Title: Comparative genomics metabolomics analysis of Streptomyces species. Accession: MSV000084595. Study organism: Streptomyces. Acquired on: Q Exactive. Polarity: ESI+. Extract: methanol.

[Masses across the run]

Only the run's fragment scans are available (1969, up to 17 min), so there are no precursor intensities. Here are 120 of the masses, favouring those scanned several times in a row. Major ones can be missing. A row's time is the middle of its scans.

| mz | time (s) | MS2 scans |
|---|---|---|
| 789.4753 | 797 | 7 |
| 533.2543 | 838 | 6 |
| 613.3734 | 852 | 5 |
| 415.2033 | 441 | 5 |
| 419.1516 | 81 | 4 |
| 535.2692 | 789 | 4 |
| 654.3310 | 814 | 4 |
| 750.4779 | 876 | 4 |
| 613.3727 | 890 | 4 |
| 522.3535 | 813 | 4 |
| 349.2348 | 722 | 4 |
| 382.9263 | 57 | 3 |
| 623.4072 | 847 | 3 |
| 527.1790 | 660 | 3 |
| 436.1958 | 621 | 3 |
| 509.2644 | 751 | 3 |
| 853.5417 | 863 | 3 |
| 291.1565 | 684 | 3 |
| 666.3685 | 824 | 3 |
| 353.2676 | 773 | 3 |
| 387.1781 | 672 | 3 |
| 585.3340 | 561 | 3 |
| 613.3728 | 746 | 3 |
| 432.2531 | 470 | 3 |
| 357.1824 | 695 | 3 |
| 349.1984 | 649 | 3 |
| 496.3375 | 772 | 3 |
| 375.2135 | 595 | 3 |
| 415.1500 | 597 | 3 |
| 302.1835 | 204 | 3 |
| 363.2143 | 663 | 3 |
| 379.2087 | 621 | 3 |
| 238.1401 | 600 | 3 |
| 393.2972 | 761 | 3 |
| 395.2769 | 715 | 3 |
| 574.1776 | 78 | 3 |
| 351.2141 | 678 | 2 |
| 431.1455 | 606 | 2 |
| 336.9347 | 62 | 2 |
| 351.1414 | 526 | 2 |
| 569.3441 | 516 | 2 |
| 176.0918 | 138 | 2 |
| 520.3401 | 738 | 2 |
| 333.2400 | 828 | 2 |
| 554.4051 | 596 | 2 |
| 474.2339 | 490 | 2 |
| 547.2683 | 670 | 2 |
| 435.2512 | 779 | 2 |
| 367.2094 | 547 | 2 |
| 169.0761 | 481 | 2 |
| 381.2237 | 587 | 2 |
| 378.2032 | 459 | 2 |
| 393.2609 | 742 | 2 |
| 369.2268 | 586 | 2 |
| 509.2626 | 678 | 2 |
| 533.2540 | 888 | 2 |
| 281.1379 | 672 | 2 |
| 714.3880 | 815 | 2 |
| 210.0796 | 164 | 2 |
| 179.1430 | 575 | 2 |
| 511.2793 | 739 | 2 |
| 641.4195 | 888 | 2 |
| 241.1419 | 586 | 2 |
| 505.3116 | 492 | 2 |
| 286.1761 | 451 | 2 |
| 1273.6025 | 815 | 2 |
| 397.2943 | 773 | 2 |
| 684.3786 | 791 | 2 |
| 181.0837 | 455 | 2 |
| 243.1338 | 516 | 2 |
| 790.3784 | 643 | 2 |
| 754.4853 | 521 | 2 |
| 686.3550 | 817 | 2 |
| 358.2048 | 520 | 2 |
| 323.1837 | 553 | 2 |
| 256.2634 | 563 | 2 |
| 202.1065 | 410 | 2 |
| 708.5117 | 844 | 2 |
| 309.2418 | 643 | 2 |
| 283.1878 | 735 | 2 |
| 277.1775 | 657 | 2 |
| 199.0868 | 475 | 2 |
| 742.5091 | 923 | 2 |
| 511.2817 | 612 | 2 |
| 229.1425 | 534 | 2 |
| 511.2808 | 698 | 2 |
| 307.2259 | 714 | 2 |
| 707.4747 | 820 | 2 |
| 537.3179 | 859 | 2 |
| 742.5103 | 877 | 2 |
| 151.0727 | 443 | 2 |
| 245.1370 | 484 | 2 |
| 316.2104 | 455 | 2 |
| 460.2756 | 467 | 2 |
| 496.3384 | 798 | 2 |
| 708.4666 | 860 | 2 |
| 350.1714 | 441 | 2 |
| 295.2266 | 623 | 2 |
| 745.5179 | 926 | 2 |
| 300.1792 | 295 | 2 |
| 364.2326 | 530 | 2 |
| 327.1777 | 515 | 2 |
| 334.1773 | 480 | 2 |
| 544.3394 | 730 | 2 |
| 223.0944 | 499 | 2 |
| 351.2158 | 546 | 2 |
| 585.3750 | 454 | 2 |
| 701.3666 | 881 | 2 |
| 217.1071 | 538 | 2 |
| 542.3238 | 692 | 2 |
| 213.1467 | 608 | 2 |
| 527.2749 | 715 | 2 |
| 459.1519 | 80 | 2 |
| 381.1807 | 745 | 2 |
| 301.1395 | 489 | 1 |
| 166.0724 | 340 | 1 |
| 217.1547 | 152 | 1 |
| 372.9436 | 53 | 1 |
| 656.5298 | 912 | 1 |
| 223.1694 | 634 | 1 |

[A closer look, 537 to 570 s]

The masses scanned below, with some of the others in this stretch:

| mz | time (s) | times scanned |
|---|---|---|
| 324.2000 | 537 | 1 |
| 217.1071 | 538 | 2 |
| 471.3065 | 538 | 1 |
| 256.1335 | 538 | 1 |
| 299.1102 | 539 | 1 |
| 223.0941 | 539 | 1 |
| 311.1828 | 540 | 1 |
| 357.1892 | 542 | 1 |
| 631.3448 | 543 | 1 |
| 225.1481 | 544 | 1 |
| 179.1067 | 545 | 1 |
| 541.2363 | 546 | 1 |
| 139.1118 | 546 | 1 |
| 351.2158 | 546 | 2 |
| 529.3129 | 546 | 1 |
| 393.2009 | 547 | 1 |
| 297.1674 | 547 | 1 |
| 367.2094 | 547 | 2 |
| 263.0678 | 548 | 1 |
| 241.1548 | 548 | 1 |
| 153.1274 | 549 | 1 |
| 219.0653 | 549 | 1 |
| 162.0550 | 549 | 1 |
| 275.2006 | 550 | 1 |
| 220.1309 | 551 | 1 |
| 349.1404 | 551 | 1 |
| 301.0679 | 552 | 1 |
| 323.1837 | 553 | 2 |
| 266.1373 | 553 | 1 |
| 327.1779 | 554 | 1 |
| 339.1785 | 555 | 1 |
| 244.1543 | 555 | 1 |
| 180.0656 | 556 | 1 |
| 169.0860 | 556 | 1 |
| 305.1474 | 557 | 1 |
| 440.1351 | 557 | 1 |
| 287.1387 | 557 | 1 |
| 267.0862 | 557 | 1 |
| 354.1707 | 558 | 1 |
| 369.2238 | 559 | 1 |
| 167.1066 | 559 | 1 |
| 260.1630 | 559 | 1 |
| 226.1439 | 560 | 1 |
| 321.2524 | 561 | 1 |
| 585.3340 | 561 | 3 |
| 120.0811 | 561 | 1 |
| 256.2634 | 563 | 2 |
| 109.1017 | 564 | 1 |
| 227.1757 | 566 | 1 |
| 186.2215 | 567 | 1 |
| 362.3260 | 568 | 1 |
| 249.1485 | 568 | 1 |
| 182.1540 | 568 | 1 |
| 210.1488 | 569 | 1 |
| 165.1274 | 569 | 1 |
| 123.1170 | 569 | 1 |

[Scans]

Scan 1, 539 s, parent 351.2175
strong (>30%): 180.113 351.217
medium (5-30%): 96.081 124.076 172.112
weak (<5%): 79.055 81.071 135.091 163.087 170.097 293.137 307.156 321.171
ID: Ion formula probably C20H31O5+. This scan alone may not settle the call.

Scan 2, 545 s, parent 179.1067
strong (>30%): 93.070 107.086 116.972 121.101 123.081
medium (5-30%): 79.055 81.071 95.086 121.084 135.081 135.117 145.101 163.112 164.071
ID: The ion is C11H15O2+. Confidence 1.00.
Assigned peaks:
- 135.117 = C10H15+ (CO2 lost)
- 135.081 = C9H11O+ (C2H4O lost)
- 123.081 = C8H11O+ (C3H4O lost)
- 121.101 = C9H13+ (C2H2O2 lost)
- 107.086 = C8H11+ (C3H4O2 lost)
- 95.086 = C7H11+ (C4H4O2 lost)
- 93.070 = C7H9+ (C4H6O2 lost)
- 81.071 = C6H9+ (C5H6O2 lost)
- 79.055 = C6H7+ (C5H8O2 lost)

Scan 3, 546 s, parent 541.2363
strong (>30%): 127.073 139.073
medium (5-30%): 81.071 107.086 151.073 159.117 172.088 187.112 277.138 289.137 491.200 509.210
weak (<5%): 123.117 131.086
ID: Losses from the precursor: CH4O to 509.210. Low-mass fragments fit 159.117 C12H15+, 107.086 C8H11+, 81.071 C6H9+. Formula: undetermined. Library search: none.

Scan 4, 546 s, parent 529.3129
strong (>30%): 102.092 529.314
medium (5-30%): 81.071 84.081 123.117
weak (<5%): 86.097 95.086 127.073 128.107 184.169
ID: Low-mass fragments fit 123.117 C9H15+, 102.092 C5H12NO+, 84.081 C5H10N+. Formula: undetermined. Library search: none.

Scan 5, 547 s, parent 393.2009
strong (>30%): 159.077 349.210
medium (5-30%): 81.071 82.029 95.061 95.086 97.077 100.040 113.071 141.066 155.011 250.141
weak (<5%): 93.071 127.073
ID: Ion formula probably C18H30N2NaO6+. This scan alone may not settle the call. Confidence 0.70.
Assigned peaks:
- 349.210 = C17H30N2NaO4+ (CO2 lost)
- 250.141 = C12H21NNaO3+ (C6H9NO3 lost)
- 159.077 = C6H11N2O3+
- 141.066 = C6H9N2O2+
- 127.073 = C5H12NaO2+
- 113.071 = C5H9N2O+
- 100.040 = C4H6NO2+
- 97.077 = C5H9N2+
- 95.086 = C7H11+
- 95.061 = C5H7N2+
- 93.071 = C7H9+
- 82.029 = C4H4NO+
- 81.071 = C6H9+

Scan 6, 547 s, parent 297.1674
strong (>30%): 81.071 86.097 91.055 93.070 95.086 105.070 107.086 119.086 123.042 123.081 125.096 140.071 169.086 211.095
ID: Low-mass fragments fit 125.096 C8H13O+, 119.086 C9H11+, 107.086 C8H11+, 105.070 C8H9+, 95.086 C7H11+, 93.070 C7H9+, 91.055 C7H7+, 86.097 C5H12N+. Often a marker: 91.055 (benzyl or tropylium), 86.097 (leucine or isoleucine immonium); isomers are possible. Formula: undetermined. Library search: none.

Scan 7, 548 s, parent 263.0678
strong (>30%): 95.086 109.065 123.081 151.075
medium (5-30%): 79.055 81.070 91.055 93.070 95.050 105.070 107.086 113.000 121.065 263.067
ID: Ion formula probably C10H16O6P+. Confidence 0.51.
Chance of each structure for C10H15O6P [M+H]+:
- COP1(=O)OCC2COC(=O)C2=C(C(C)C)O1, p=0.13
- CCCC1=C2C(=O)OCC2COP(=O)(OC)O1, p=0.03
- none of these, p=0.84
Assigned peaks:
- 263.067 = C10H16O6P+ (precursor)
- 151.075 = C9H11O2+ (CH5O4P lost)
- 123.081 = C8H11O+ (C2H5O5P lost)
- 121.065 = C8H9O+ (C2H7O5P lost)
- 113.000 = CH6O4P+ (C9H10O2 lost)
- 109.065 = C7H9O+ (C3H7O5P lost)
- 107.086 = C8H11+ (C2H5O6P lost)
- 105.070 = C8H9+ (C2H7O6P lost)
- 95.086 = C7H11+ (C3H5O6P lost)
- 95.050 = C6H7O+ (C4H9O5P lost)
- 93.070 = C7H9+ (C3H7O6P lost)
- 91.055 = C7H7+ (C3H9O6P lost)
- 81.070 = C6H9+ (C4H7O6P lost)
- 79.055 = C6H7+ (C4H9O6P lost)

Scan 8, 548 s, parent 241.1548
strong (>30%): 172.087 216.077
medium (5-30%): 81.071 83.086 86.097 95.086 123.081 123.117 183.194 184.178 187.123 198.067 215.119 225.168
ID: Ion formula probably C12H21N2O3+. This scan alone may not settle the call.

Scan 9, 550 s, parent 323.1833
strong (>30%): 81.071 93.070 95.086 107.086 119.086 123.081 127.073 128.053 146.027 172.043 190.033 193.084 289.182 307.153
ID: The ion is C16H28NaO5+. Another ion of the same compound would help confirm this. Confidence 0.91.
Assigned peaks:
- 307.153 = C15H24NaO5+ (CH4 lost)
- 193.084 = C9H14NaO3+ (C7H14O2 lost)
- 127.073 = C5H12NaO2+ (C11H16O3 lost)
- 123.081 = C8H11O+
- 119.086 = C9H11+
- 107.086 = C8H11+
- 95.086 = C7H11+
- 93.070 = C7H9+
- 81.071 = C6H9+

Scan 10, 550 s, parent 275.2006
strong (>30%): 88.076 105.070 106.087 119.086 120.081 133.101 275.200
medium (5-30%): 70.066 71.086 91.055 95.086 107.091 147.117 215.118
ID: Low-mass fragments fit 147.117 C11H15+, 133.101 C10H13+, 119.086 C9H11+, 105.070 C8H9+, 95.086 C7H11+, 91.055 C7H7+, 71.086 C5H11+. Often a marker: 91.055 (benzyl or tropylium); isomers are possible. Formula: undetermined. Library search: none.

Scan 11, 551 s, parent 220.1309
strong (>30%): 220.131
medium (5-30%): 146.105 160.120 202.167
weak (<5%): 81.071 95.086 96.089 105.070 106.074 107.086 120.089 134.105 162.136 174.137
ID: Low-mass fragments fit 107.086 C8H11+, 95.086 C7H11+. Formula: undetermined. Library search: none.

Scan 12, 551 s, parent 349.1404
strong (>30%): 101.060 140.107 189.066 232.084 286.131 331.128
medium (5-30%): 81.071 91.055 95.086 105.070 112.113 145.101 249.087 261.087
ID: Ion formula probably C17H21N2O6+. This scan alone may not settle the call. Confidence 0.75.
Assigned peaks:
- 261.087 = C13H13N2O4+ (C4H8O2 lost)
- 249.087 = C12H13N2O4+ (C5H8O2 lost)
- 232.084 = C12H12N2O3+•
- 189.066 = C10H9N2O2+ (C7H12O4 lost)
- 145.101 = C11H13+
- 140.107 = C8H14NO+
- 112.113 = C7H14N+
- 105.070 = C8H9+
- 101.060 = C5H9O2+
- 95.086 = C7H11+
- 91.055 = C7H7+
- 81.071 = C6H9+

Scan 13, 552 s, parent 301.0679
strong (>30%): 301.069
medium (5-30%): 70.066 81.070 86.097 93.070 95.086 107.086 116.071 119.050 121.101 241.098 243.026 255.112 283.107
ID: Low-mass fragments fit 116.071 C5H10NO2+, 107.086 C8H11+, 95.086 C7H11+, 93.070 C7H9+, 86.097 C5H12N+, 81.070 C6H9+. Often a marker: 86.097 (leucine or isoleucine immonium); isomers are possible. Formula: undetermined. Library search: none.

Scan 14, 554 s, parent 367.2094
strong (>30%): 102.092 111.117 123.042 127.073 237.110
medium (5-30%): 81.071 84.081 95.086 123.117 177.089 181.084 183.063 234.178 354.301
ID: Low-mass fragments fit 123.117 C9H15+, 111.117 C8H15+, 102.092 C5H12NO+, 95.086 C7H11+, 81.071 C6H9+. Formula: undetermined. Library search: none.

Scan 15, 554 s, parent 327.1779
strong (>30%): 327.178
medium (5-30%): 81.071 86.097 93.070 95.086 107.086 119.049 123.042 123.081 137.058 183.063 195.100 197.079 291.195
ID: Low-mass fragments fit 123.081 C8H11O+, 107.086 C8H11+, 95.086 C7H11+, 93.070 C7H9+, 86.097 C5H12N+, 81.071 C6H9+. Often a marker: 86.097 (leucine or isoleucine immonium); isomers are possible. Formula: undetermined. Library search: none.

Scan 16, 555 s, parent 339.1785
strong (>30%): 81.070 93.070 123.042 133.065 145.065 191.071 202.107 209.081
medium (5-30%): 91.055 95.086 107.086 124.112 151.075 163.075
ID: Low-mass fragments fit 124.112 C8H14N+, 107.086 C8H11+, 95.086 C7H11+, 93.070 C7H9+, 91.055 C7H7+, 81.070 C6H9+. Often a marker: 91.055 (benzyl or tropylium); isomers are possible. Formula: undetermined. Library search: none.

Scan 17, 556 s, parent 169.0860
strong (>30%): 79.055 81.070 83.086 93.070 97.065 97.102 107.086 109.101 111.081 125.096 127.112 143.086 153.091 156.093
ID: Ion C9H13O3+, likely [M+H]+ of C9H12O3; structure open. Confidence 0.73.
Assigned peaks:
- 125.096 = C8H13O+ (CO2 lost)
- 111.081 = C7H11O+ (C2H2O2 lost)
- 107.086 = C8H11+ (CH2O3 lost)
- 97.102 = C7H13+ (C2O3 lost)
- 97.065 = C6H9O+ (C3H4O2 lost)
- 93.070 = C7H9+ (C2H4O3 lost)
- 83.086 = C6H11+ (C3H2O3 lost)
- 81.070 = C6H9+ (C3H4O3 lost)
- 79.055 = C6H7+ (C3H6O3 lost)

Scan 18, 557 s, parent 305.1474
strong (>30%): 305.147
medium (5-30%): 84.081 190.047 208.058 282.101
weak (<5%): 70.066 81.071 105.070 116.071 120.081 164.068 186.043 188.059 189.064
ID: Low-mass fragments fit 120.081 C8H10N+, 116.071 C5H10NO2+, 105.070 C8H9+, 84.081 C5H10N+, 81.071 C6H9+. Often a marker: 120.081 (phenylalanine immonium), 84.081 (lysine or pipecolate immonium); isomers are possible. Formula: undetermined. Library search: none.

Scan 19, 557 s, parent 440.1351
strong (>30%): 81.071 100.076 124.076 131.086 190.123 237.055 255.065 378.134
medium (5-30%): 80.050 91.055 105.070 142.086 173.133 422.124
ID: Low-mass fragments fit 173.133 C13H17+, 142.086 C7H12NO2+, 131.086 C10H11+, 124.076 C7H10NO+, 105.070 C8H9+, 100.076 C5H10NO+, 91.055 C7H7+, 80.050 C5H6N+. Candidate ion formulas, none certain: C23H22NO8+, score 0.42. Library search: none.

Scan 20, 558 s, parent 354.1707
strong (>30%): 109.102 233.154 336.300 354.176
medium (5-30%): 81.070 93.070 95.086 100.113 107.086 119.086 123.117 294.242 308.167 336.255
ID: Low-mass fragments fit 123.117 C9H15+, 119.086 C9H11+, 109.102 C8H13+, 107.086 C8H11+, 100.113 C6H14N+, 95.086 C7H11+, 93.070 C7H9+, 81.070 C6H9+. Formula: undetermined. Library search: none.

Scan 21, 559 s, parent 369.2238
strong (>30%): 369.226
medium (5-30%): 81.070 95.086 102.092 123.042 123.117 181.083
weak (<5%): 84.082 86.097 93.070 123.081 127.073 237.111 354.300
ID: Low-mass fragments fit 123.117 C9H15+, 123.081 C8H11O+, 102.092 C5H12NO+, 95.086 C7H11+, 93.070 C7H9+, 86.097 C5H12N+, 81.070 C6H9+. Often a marker: 86.097 (leucine or isoleucine immonium); isomers are possible. Formula: undetermined. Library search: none.

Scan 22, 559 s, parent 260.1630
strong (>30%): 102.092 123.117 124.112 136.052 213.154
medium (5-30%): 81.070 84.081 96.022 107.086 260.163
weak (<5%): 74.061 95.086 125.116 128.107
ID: Ion C16H22NO2+, likely [M+H]+ of C16H21NO2; structure open. Confidence 0.70.
Assigned peaks:
- 260.163 = C16H22NO2+ (precursor)
- 136.052 = C8H8O2+•
- 124.112 = C8H14N+ (C8H8O2 lost)
- 123.117 = C9H15+ (C7H7NO2 lost)
- 107.086 = C8H11+ (C8H11NO2 lost)
- 102.092 = C5H12NO+ (C11H10O lost)
- 84.081 = C5H10N+ (C11H12O2 lost)
- 81.070 = C6H9+ (C10H13NO2 lost)

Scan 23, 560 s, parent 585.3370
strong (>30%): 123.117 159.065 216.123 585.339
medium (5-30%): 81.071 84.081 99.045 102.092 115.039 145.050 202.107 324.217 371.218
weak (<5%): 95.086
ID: Ion formula probably C29H49N2O10+. Confidence 0.58.
Assigned peaks:
- 585.339 = C29H49N2O10+ (precursor)
- 371.218 = C18H31N2O6+
- 324.217 = C18H30NO4+
- 216.123 = C10H18NO4+
- 202.107 = C9H16NO4+
- 159.065 = C7H11O4+
- 145.050 = C6H9O4+
- 123.117 = C9H15+
- 115.039 = C5H7O3+
- 102.092 = C5H12NO+
- 99.045 = C5H7O2+
- 95.086 = C7H11+
- 84.081 = C5H10N+
- 81.071 = C6H9+

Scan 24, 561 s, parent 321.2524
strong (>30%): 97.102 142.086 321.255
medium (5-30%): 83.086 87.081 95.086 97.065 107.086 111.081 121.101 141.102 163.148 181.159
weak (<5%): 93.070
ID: Ion formula probably C19H33N2O2+. Confidence 0.78.
Assigned peaks:
- 321.255 = C19H33N2O2+ (precursor)
- 181.159 = C12H21O+ (C7H12N2O lost)
- 163.148 = C12H19+ (C7H14N2O2 lost)
- 142.086 = C7H12NO2+ (C12H21N lost)
- 141.102 = C7H13N2O+ (C12H20O lost)
- 121.101 = C9H13+
- 111.081 = C7H11O+
- 107.086 = C8H11+
- 97.102 = C7H13+
- 97.065 = C6H9O+
- 95.086 = C7H11+
- 93.070 = C7H9+
- 87.081 = C5H11O+
- 83.086 = C6H11+

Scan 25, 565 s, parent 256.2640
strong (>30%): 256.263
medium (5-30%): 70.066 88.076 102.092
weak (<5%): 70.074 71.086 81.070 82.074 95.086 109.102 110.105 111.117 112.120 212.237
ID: Ion C16H34NO+, likely [M+H]+ of C16H33NO; structure open. Confidence 0.85.
Chance of each structure for C16H33NO [M+H]+:
- Palmitamide, CCCCCCCCCCCCCCCC(N)=O, p=0.14
- none of these, p=0.86
Assigned peaks:
- 256.263 = C16H34NO+ (precursor)
- 212.237 = C14H30N+ (C2H4O lost)
- 111.117 = C8H15+ (C8H19NO lost)
- 109.102 = C8H13+
- 102.092 = C5H12NO+ (C11H22 lost)
- 95.086 = C7H11+
- 88.076 = C4H10NO+ (C12H24 lost)
- 81.070 = C6H9+
- 71.086 = C5H11+ (C11H23NO lost)
- 70.066 = C4H8N+ (C12H26O lost)

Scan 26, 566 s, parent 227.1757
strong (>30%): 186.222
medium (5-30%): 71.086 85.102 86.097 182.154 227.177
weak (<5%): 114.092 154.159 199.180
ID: The ion is C12H23N2O2+. This scan alone may not settle the call. Some main peaks are unassigned, so the spectrum may be mixed.

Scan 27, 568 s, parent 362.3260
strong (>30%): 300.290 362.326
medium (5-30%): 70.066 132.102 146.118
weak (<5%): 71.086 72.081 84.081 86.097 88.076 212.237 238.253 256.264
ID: Tentatively CCCCCCCCCCCCN(CCOCCO)CCOCCO or a related isomer (C20H43NO4, [M+H]+). Confidence 0.64. Likely class: Organonitrogen compounds.
Assigned peaks:
- 362.326 = C20H44NO4+ (precursor)
- 300.290 = C18H38NO2+ (C2H6O2 lost)
- 256.264 = C16H34NO+ (C4H10O3 lost)
- 212.237 = C14H30N+ (C6H14O4 lost)
- 146.118 = C7H16NO2+
- 132.102 = C6H14NO2+
- 88.076 = C4H10NO+
- 86.097 = C5H12N+
- 70.066 = C4H8N+

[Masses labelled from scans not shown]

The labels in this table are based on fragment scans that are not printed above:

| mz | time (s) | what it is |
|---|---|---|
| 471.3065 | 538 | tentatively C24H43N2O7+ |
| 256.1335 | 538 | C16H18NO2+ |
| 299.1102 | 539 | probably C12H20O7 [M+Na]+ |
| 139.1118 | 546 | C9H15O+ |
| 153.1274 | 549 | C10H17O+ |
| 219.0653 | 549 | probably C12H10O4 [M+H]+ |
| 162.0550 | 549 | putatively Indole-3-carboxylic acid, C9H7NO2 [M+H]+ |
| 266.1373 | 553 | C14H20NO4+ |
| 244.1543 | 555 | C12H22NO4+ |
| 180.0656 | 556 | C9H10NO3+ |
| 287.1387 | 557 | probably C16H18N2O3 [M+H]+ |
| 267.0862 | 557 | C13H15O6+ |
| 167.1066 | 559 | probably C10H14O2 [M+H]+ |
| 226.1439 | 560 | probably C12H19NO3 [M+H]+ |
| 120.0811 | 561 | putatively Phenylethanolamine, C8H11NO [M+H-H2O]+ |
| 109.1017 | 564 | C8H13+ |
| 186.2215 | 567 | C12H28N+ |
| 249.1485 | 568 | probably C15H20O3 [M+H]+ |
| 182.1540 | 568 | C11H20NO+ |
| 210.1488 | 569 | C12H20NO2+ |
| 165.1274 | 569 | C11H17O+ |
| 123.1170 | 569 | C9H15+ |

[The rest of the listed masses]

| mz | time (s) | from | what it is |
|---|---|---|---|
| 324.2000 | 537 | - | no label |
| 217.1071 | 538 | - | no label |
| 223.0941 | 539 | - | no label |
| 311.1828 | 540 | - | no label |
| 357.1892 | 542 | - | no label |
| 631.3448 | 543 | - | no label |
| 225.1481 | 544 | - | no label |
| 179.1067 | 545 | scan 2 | C11H15O2+ |
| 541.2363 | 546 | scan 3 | no label |
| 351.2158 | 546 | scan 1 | tentatively C20H31O5+ |
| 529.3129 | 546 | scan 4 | no label |
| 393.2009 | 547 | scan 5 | tentatively C18H30N2NaO6+ |
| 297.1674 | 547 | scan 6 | no label |
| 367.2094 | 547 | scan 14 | no label |
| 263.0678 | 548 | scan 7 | tentatively C10H16O6P+ |
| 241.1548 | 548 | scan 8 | tentatively C12H21N2O3+ |
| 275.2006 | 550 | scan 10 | no label |
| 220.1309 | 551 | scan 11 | no label |
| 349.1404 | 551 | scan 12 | tentatively C17H21N2O6+ |
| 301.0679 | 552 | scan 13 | no label |
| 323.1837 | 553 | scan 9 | probably C16H28NaO5+ |
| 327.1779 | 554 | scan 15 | no label |
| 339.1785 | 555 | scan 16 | no label |
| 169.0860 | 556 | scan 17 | probably C9H12O3 [M+H]+ |
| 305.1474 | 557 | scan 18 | no label |
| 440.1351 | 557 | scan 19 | no label |
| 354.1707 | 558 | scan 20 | no label |
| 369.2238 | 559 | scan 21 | no label |
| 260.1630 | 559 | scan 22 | probably C16H21NO2 [M+H]+ |
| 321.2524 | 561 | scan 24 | tentatively C19H33N2O2+ |
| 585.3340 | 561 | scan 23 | tentatively C29H49N2O10+ |
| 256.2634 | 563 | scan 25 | probably C16H33NO [M+H]+ |
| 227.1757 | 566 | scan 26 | probably C12H23N2O2+ (the spectrum may be mixed) |
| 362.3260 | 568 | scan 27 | tentatively CCCCCCCCCCCCN(CCOCCO)CCOCCO or an isomer, C20H43NO4 [M+H]+, usually a lab contaminant |